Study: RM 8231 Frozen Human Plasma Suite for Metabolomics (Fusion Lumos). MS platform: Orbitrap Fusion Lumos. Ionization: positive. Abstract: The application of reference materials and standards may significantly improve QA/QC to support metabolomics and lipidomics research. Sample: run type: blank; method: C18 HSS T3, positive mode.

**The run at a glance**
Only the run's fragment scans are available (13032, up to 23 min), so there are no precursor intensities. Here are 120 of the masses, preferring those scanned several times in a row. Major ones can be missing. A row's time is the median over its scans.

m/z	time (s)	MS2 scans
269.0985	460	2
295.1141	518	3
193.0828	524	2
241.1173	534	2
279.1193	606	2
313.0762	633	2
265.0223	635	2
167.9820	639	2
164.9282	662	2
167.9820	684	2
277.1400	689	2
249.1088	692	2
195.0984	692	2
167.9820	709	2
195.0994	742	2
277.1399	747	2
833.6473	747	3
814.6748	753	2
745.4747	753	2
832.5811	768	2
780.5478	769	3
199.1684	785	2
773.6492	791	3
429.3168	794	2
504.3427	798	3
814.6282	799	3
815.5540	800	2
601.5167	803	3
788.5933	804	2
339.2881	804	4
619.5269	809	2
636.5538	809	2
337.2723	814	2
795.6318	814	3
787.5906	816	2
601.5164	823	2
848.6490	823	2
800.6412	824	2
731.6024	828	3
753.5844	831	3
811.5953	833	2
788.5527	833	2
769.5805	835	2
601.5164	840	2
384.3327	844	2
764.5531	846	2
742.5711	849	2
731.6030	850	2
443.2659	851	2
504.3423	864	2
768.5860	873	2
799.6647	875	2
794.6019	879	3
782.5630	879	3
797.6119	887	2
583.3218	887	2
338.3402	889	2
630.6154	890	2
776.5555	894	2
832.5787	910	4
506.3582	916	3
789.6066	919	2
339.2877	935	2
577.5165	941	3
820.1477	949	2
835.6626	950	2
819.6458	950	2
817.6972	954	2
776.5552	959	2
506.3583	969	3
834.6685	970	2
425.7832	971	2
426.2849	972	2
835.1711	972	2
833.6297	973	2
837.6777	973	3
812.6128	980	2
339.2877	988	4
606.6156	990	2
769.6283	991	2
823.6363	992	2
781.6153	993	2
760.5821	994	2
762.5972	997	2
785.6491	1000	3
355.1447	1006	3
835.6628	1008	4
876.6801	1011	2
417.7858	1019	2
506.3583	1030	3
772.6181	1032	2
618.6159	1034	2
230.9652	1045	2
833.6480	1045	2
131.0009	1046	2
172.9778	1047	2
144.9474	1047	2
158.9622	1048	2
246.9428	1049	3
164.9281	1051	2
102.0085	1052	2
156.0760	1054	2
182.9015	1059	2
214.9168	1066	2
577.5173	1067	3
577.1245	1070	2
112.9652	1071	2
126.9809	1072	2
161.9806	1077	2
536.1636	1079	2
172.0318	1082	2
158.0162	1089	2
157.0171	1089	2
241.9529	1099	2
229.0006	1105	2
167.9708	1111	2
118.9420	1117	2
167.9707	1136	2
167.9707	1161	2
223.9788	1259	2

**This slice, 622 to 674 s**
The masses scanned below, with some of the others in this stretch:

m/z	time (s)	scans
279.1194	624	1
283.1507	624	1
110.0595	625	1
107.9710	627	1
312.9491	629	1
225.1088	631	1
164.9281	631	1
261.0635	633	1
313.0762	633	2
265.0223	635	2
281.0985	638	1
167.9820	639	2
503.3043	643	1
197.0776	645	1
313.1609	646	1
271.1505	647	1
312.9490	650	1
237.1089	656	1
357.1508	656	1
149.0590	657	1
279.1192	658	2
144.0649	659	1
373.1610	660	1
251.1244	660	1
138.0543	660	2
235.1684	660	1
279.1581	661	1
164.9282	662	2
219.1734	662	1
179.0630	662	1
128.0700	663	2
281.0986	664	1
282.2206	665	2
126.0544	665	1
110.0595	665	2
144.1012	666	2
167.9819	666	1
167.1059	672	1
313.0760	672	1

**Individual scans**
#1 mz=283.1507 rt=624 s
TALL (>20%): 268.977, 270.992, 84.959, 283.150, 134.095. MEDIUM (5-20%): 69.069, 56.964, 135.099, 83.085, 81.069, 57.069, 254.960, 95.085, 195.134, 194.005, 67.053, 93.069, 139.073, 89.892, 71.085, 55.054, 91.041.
Fragments with one fitting formula: 134.095 C9H12N+, 95.085 C7H11+, 93.069 C7H9+, 83.085 C6H11+, 81.069 C6H9+, 71.085 C5H11+, 69.069 C5H9+, 67.053 C5H7+, 57.069 C4H9+, 55.054 C4H7+. No formula scored well. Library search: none.

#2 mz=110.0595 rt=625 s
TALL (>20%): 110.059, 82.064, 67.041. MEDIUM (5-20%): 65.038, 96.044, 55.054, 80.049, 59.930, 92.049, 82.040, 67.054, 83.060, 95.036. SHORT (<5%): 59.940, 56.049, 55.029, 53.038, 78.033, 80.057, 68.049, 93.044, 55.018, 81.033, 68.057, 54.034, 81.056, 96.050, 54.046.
Ion C6H8NO+, likely [M+H]+ of C6H7NO; structure open. Estimated probability 0.74.
Peak formulas, by exact mass:
53.038: C4H5+ loss of C2H3NO
54.034: C3H4N+ loss of C3H4O
55.018: C3H3O+ loss of C3H5N
55.054: C4H7+ loss of C2HNO
56.049: C3H6N+ loss of C3H2O
65.038: C5H5+ loss of CH3NO
67.054: C5H7+ loss of HNCO
68.049: C4H6N+ loss of C2H2O
78.033: C5H4N+ loss of CH4O
80.049: C5H6N+ loss of CH2O
81.033: C5H5O+ loss of CH3N
82.064: C5H8N+ loss of CO
92.049: C6H6N+ loss of H2O
95.036: C5H5NO+•
96.044: C5H6NO+ loss of CH2
110.059: C6H8NO+ (precursor)

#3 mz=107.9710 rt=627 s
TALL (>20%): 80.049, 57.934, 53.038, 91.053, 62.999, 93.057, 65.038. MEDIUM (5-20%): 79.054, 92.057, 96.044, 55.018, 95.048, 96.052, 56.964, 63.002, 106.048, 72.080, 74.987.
No formula scored well. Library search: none.

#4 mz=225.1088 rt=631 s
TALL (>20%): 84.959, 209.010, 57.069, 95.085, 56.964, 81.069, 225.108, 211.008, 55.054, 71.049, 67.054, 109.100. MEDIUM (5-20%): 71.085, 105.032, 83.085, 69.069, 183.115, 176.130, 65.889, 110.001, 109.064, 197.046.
Ion formula probably C10H18NaO4+. Estimated probability 0.54.
Peak formulas, by exact mass:
55.054: C4H7+
57.069: C4H9+
67.054: C5H7+
69.069: C5H9+
71.049: C4H7O+
71.085: C5H11+
81.069: C6H9+
83.085: C6H11+
95.085: C7H11+
105.032: C7H5O+
109.064: C7H9O+
109.100: C8H13+
225.108: C10H18NaO4+ (precursor)

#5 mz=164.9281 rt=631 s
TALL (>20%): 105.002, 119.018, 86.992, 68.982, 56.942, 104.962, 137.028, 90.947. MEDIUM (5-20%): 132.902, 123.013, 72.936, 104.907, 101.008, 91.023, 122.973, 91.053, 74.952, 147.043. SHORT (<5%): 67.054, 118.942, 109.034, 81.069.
Losses from the precursor: CH4O to 132.902, C2H4O2 to 104.907. No formula scored well. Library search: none.

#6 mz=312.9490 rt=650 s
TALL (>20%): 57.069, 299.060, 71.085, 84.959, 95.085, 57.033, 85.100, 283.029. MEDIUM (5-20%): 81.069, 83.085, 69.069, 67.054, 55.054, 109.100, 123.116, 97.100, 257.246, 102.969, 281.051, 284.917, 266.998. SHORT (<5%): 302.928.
Reads as metal adduct ion. Estimated probability 0.86.

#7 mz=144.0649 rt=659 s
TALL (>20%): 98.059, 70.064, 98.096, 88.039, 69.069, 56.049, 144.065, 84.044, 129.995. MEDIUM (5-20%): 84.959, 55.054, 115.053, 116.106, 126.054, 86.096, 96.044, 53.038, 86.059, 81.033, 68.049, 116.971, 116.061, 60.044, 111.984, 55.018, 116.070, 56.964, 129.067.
The ion is C6H10NO3+. Estimated probability 0.98.
Peak formulas, by exact mass:
53.038: C4H5+ loss of C2H5NO3
55.018: C3H3O+ loss of C3H7NO2
55.054: C4H7+ loss of C2H3NO3
56.049: C3H6N+ loss of C3H4O3
60.044: C2H6NO+ loss of C4H4O2
68.049: C4H6N+ loss of C2H4O3
69.069: C5H9+ loss of CHNO3
70.064: C4H8N+ loss of C2H2O3
81.033: C5H5O+ loss of CH5NO2
84.044: C4H6NO+ loss of C2H4O2
86.059: C4H8NO+ loss of C2H2O2
88.039: C3H6NO2+ loss of C3H4O
96.044: C5H6NO+ loss of CH4O2
98.059: C5H8NO+ loss of CH2O2
116.070: C5H10NO2+ loss of CO
126.054: C6H8NO2+ loss of H2O
144.065: C6H10NO3+ (precursor)

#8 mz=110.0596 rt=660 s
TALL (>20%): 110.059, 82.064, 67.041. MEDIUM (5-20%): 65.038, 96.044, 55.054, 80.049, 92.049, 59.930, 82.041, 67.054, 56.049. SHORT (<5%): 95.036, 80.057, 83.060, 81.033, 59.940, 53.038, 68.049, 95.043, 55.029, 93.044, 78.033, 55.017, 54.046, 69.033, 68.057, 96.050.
Ion C6H8NO+, likely [M+H]+ of C6H7NO; structure open. Estimated probability 0.74.
Peak formulas, by exact mass:
53.038: C4H5+ loss of C2H3NO
55.017: C3H3O+ loss of C3H5N
55.054: C4H7+ loss of C2HNO
56.049: C3H6N+ loss of C3H2O
65.038: C5H5+ loss of CH3NO
67.054: C5H7+ loss of HNCO
68.049: C4H6N+ loss of C2H2O
69.033: C4H5O+ loss of C2H3N
78.033: C5H4N+ loss of CH4O
80.049: C5H6N+ loss of CH2O
81.033: C5H5O+ loss of CH3N
82.064: C5H8N+ loss of CO
92.049: C6H6N+ loss of H2O
95.036: C5H5NO+•
96.044: C5H6NO+ loss of CH2
110.059: C6H8NO+ (precursor)

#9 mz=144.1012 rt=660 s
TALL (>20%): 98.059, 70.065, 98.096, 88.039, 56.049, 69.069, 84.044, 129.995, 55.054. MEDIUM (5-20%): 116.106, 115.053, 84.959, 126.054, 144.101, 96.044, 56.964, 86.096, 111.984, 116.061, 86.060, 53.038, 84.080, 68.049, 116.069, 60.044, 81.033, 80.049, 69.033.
The ion is C7H14NO2+. Estimated probability 0.99.
Peak formulas, by exact mass:
53.038: C4H5+ loss of C3H9NO2
55.054: C4H7+ loss of C3H7NO2
56.049: C3H6N+ loss of C4H8O2
60.044: C2H6NO+ loss of C5H8O
68.049: C4H6N+ loss of C3H8O2
69.033: C4H5O+ loss of C3H9NO
69.069: C5H9+ loss of C2H5NO2
70.065: C4H8N+ loss of C3H6O2
80.049: C5H6N+
81.033: C5H5O+
84.044: C4H6NO+ loss of C3H8O
84.080: C5H10N+ loss of C2H4O2
86.060: C4H8NO+ loss of C3H6O
86.096: C5H12N+ loss of C2H2O2
88.039: C3H6NO2+ loss of C4H8
96.044: C5H6NO+
98.059: C5H8NO+ loss of C2H6O
98.096: C6H12N+ loss of CH2O2
116.069: C5H10NO2+ loss of C2H4
116.106: C6H14NO+ loss of CO
144.101: C7H14NO2+ (precursor)

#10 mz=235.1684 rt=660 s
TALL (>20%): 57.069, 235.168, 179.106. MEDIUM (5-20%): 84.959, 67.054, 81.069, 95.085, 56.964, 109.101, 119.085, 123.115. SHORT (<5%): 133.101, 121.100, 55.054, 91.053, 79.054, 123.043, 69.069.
The ion is C15H23O2+. Estimated probability 1.00.
Peak formulas, by exact mass:
55.054: C4H7+
57.069: C4H9+
67.054: C5H7+
69.069: C5H9+
79.054: C6H7+
81.069: C6H9+
91.053: C7H7+
95.085: C7H11+
109.101: C8H13+
119.085: C9H11+
121.100: C9H13+
123.043: C7H7O2+
123.115: C9H15+
133.101: C10H13+
179.106: C11H15O2+ loss of C4H8
235.168: C15H23O2+ (precursor)

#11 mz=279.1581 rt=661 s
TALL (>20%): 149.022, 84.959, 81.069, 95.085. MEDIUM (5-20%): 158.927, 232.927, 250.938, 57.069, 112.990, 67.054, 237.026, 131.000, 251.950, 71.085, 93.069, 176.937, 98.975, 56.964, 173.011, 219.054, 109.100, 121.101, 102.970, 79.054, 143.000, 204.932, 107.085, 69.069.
The ion is C16H23O4+. Estimated probability 0.99. Class: Benzene and substituted derivatives.
Ranked candidates for C16H22O4 [M+H]+:
Octyl hydrogen phthalate, CCCCCCCCOC(=O)c1ccccc1C(=O)O (7%)
MEHP, CCCCC(CC)COC(=O)c1ccccc1C(=O)O (5%)
Diisobutyl phthalate, CC(C)COC(=O)c1ccccc1C(=O)OCC(C)C (5%)
Dibutyl phthalate, CCCCOC(=O)c1ccccc1C(=O)OCCCC (4%)
other (79%)
Peak formulas, by exact mass:
57.069: C4H9+
67.054: C5H7+
69.069: C5H9+
71.085: C5H11+
79.054: C6H7+
81.069: C6H9+
93.069: C7H9+
95.085: C7H11+
107.085: C8H11+
109.100: C8H13+
121.101: C9H13+
149.022: C8H5O3+

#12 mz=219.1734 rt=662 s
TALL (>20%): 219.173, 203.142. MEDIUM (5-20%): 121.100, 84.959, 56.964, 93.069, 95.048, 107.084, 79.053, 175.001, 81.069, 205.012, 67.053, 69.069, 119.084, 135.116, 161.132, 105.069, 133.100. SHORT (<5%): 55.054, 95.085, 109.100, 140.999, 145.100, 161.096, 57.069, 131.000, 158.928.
The ion is C15H23O+. Estimated probability 1.00.
Ranked candidates for C15H24O2 [M+H-H2O]+:
3,5-Di-tert-butyl-4-hydroxybenzyl alcohol, CC(C)(C)c1cc(CO)cc(C(C)(C)C)c1O (28%)
other (72%)
Peak formulas, by exact mass:
55.054: C4H7+
57.069: C4H9+
67.053: C5H7+
69.069: C5H9+
79.053: C6H7+
81.069: C6H9+
93.069: C7H9+
95.048: C6H7O+
95.085: C7H11+
105.069: C8H9+
107.084: C8H11+
109.100: C8H13+
119.084: C9H11+
121.100: C9H13+ loss of C6H10O
133.100: C10H13+ loss of C5H10O
135.116: C10H15+ loss of C5H8O
145.100: C11H13+ loss of C4H10O
161.096: C11H13O+ loss of C4H10
161.132: C12H17+ loss of C3H6O
203.142: C14H19O+ loss of CH4
219.173: C15H23O+ (precursor)

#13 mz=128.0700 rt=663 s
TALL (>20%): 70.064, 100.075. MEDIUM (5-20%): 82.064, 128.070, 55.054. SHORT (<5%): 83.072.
The ion is C6H10NO2+. Estimated probability 0.99.
Peak formulas, by exact mass:
55.054: C4H7+ loss of C2H3NO2
70.064: C4H8N+ loss of C2H2O2
82.064: C5H8N+ loss of CH2O2
100.075: C5H10NO+ loss of CO
128.070: C6H10NO2+ (precursor)

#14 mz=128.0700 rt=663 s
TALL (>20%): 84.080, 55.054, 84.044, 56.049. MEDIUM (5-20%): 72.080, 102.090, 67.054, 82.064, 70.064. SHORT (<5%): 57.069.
The ion is C6H10NO2+. Estimated probability 0.99.
Peak formulas, by exact mass:
55.054: C4H7+ loss of C2H3NO2
56.049: C3H6N+ loss of C3H4O2
57.069: C4H9+ loss of C2HNO2
67.054: C5H7+ loss of CH3NO2
70.064: C4H8N+ loss of C2H2O2
72.080: C4H10N+ loss of C2O2
82.064: C5H8N+ loss of CH2O2
84.044: C4H6NO+ loss of C2H4O
84.080: C5H10N+ loss of CO2

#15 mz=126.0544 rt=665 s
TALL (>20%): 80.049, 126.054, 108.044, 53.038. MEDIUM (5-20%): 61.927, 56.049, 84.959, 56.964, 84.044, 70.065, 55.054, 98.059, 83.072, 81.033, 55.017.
Ion C6H8NO2+, likely [M+H]+ of C6H7NO2; structure open. Estimated probability 0.76.
Ranked candidates for C6H7NO2 [M+H]+:
4-Aminocatechol, Nc1ccc(O)c(O)c1 (11%)
4-iminocyclohexa-1,5-diene-1,3-diol, N=C1C=CC(O)=CC1O (4%)
3-aminobenzene-1,2-diol, Nc1cccc(O)c1O (3%)
other (82%)
Peak formulas, by exact mass:
53.038: C4H5+ loss of C2H3NO2
55.017: C3H3O+ loss of C3H5NO
55.054: C4H7+ loss of C2HNO2
56.049: C3H6N+ loss of C3H2O2
70.065: C4H8N+ loss of C2O2
80.049: C5H6N+ loss of CH2O2
81.033: C5H5O+ loss of CH3NO
84.044: C4H6NO+ loss of C2H2O
98.059: C5H8NO+ loss of CO
108.044: C6H6NO+ loss of H2O
126.054: C6H8NO2+ (precursor)

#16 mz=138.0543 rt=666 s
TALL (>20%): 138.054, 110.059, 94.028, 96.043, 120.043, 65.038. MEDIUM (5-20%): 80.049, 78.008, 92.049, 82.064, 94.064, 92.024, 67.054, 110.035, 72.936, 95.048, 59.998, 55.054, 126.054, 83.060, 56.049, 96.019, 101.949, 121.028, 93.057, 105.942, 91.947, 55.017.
The ion is C7H8NO2+. Estimated probability 0.99.
Peak formulas, by exact mass:
55.017: C3H3O+ loss of C4H5NO
55.054: C4H7+ loss of C3HNO2
56.049: C3H6N+ loss of C4H2O2
65.038: C5H5+ loss of C2H3NO2
67.054: C5H7+ loss of C2HNO2
80.049: C5H6N+ loss of C2H2O2
82.064: C5H8N+ loss of C2O2
92.024: C6H4O+•
92.049: C6H6N+ loss of CH2O2
93.057: C6H7N+•
94.028: C5H4NO+ loss of C2H4O
94.064: C6H8N+ loss of CO2
95.048: C6H7O+ loss of HNCO
96.019: C5H4O2+•
96.043: C5H6NO+ loss of C2H2O
110.035: C6H6O2+•
110.059: C6H8NO+ loss of CO
120.043: C7H6NO+ loss of H2O
121.028: C7H5O2+ loss of NH3
138.054: C7H8NO2+ (precursor)

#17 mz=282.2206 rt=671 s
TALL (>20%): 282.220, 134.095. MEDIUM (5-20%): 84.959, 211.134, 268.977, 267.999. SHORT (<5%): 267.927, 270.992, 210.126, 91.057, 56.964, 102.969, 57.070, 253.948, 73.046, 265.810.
The ion is C20H28N+. Estimated probability 0.98. Class: Benzene and substituted derivatives.
Ranked candidates for C20H27N [M+H]+:
N-phenyl-4-(2,4,4-trimethylpentan-2-yl)aniline, CC(C)(C)CC(C)(C)c1ccc(Nc2ccccc2)cc1 (15%)
DBDPA, CC(C)(C)c1ccc(Nc2ccc(C(C)(C)C)cc2)cc1 (4%)
other (81%)
Peak formulas, by exact mass:
57.070: C4H9+
134.095: C9H12N+
210.126: C15H16N+ loss of C5H12
211.134: C15H17N+•
282.220: C20H28N+ (precursor)

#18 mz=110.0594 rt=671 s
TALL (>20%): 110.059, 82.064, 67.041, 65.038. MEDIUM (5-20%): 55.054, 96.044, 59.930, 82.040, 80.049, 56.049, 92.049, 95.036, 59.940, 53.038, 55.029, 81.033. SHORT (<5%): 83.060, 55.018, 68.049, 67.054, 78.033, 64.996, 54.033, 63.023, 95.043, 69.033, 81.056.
Ion C6H8NO+, likely [M+H]+ of C6H7NO; structure open. Estimated probability 0.75.
Peak formulas, by exact mass:
53.038: C4H5+ loss of C2H3NO
54.033: C3H4N+ loss of C3H4O
55.018: C3H3O+ loss of C3H5N
55.054: C4H7+ loss of C2HNO
56.049: C3H6N+ loss of C3H2O
63.023: C5H3+ loss of CH5NO
65.038: C5H5+ loss of CH3NO
67.054: C5H7+ loss of HNCO
68.049: C4H6N+ loss of C2H2O
69.033: C4H5O+ loss of C2H3N
78.033: C5H4N+ loss of CH4O
80.049: C5H6N+ loss of CH2O
81.033: C5H5O+ loss of CH3N
82.064: C5H8N+ loss of CO
92.049: C6H6N+ loss of H2O
95.036: C5H5NO+•
96.044: C5H6NO+ loss of CH2
110.059: C6H8NO+ (precursor)

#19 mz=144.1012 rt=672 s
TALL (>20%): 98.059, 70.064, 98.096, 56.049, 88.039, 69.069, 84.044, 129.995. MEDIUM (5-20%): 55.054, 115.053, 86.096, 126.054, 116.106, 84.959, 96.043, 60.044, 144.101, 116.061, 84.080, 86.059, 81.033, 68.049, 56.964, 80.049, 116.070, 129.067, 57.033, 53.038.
The ion is C7H14NO2+. Estimated probability 0.99.
Peak formulas, by exact mass:
53.038: C4H5+ loss of C3H9NO2
55.054: C4H7+ loss of C3H7NO2
56.049: C3H6N+ loss of C4H8O2
57.033: C3H5O+ loss of C4H9NO
60.044: C2H6NO+ loss of C5H8O
68.049: C4H6N+ loss of C3H8O2
69.069: C5H9+ loss of C2H5NO2
70.064: C4H8N+ loss of C3H6O2
80.049: C5H6N+
81.033: C5H5O+
84.044: C4H6NO+ loss of C3H8O
84.080: C5H10N+ loss of C2H4O2
86.059: C4H8NO+ loss of C3H6O
86.096: C5H12N+ loss of C2H2O2
88.039: C3H6NO2+ loss of C4H8
96.043: C5H6NO+
98.059: C5H8NO+ loss of C2H6O
98.096: C6H12N+ loss of CH2O2
116.070: C5H10NO2+ loss of C2H4
116.106: C6H14NO+ loss of CO
144.101: C7H14NO2+ (precursor)

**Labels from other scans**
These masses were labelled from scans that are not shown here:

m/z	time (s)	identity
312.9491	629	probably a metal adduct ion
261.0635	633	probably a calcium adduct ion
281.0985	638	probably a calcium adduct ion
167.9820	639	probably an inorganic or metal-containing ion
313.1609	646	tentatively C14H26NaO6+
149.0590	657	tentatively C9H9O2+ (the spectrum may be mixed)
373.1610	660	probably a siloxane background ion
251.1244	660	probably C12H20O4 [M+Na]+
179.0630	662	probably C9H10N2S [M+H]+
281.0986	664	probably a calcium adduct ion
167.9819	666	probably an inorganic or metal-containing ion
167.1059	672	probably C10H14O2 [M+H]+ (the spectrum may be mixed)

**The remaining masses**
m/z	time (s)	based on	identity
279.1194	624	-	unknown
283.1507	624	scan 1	unknown
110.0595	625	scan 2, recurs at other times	probably C6H7NO [M+H]+ (perhaps background, or a peak's tail)
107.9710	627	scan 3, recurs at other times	unknown (perhaps background, or a peak's tail)
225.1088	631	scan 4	tentatively C10H18NaO4+
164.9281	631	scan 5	unknown
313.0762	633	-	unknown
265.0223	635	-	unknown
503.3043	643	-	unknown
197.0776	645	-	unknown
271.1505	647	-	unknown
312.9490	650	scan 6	probably a metal adduct ion
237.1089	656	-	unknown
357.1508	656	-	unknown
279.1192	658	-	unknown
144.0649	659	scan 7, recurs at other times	C6H10NO3+ (perhaps background, or a peak's tail)
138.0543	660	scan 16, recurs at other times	C7H8NO2+ (perhaps background, or a peak's tail)
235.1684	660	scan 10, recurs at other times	C15H23O2+ (perhaps background, or a peak's tail)
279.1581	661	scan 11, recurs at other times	C16H23O4+ (perhaps background, or a peak's tail)
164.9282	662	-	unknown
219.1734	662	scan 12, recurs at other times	C15H23O+ (perhaps background, or a peak's tail)
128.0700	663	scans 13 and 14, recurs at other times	C6H10NO2+ (perhaps background, or a peak's tail)
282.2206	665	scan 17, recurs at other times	C20H28N+ (perhaps background, or a peak's tail)
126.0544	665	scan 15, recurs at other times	probably C6H7NO2 [M+H]+ (perhaps background, or a peak's tail)
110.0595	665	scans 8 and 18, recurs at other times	probably C6H7NO [M+H]+ (perhaps background, or a peak's tail)
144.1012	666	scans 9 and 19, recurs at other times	C7H14NO2+ (perhaps background, or a peak's tail)
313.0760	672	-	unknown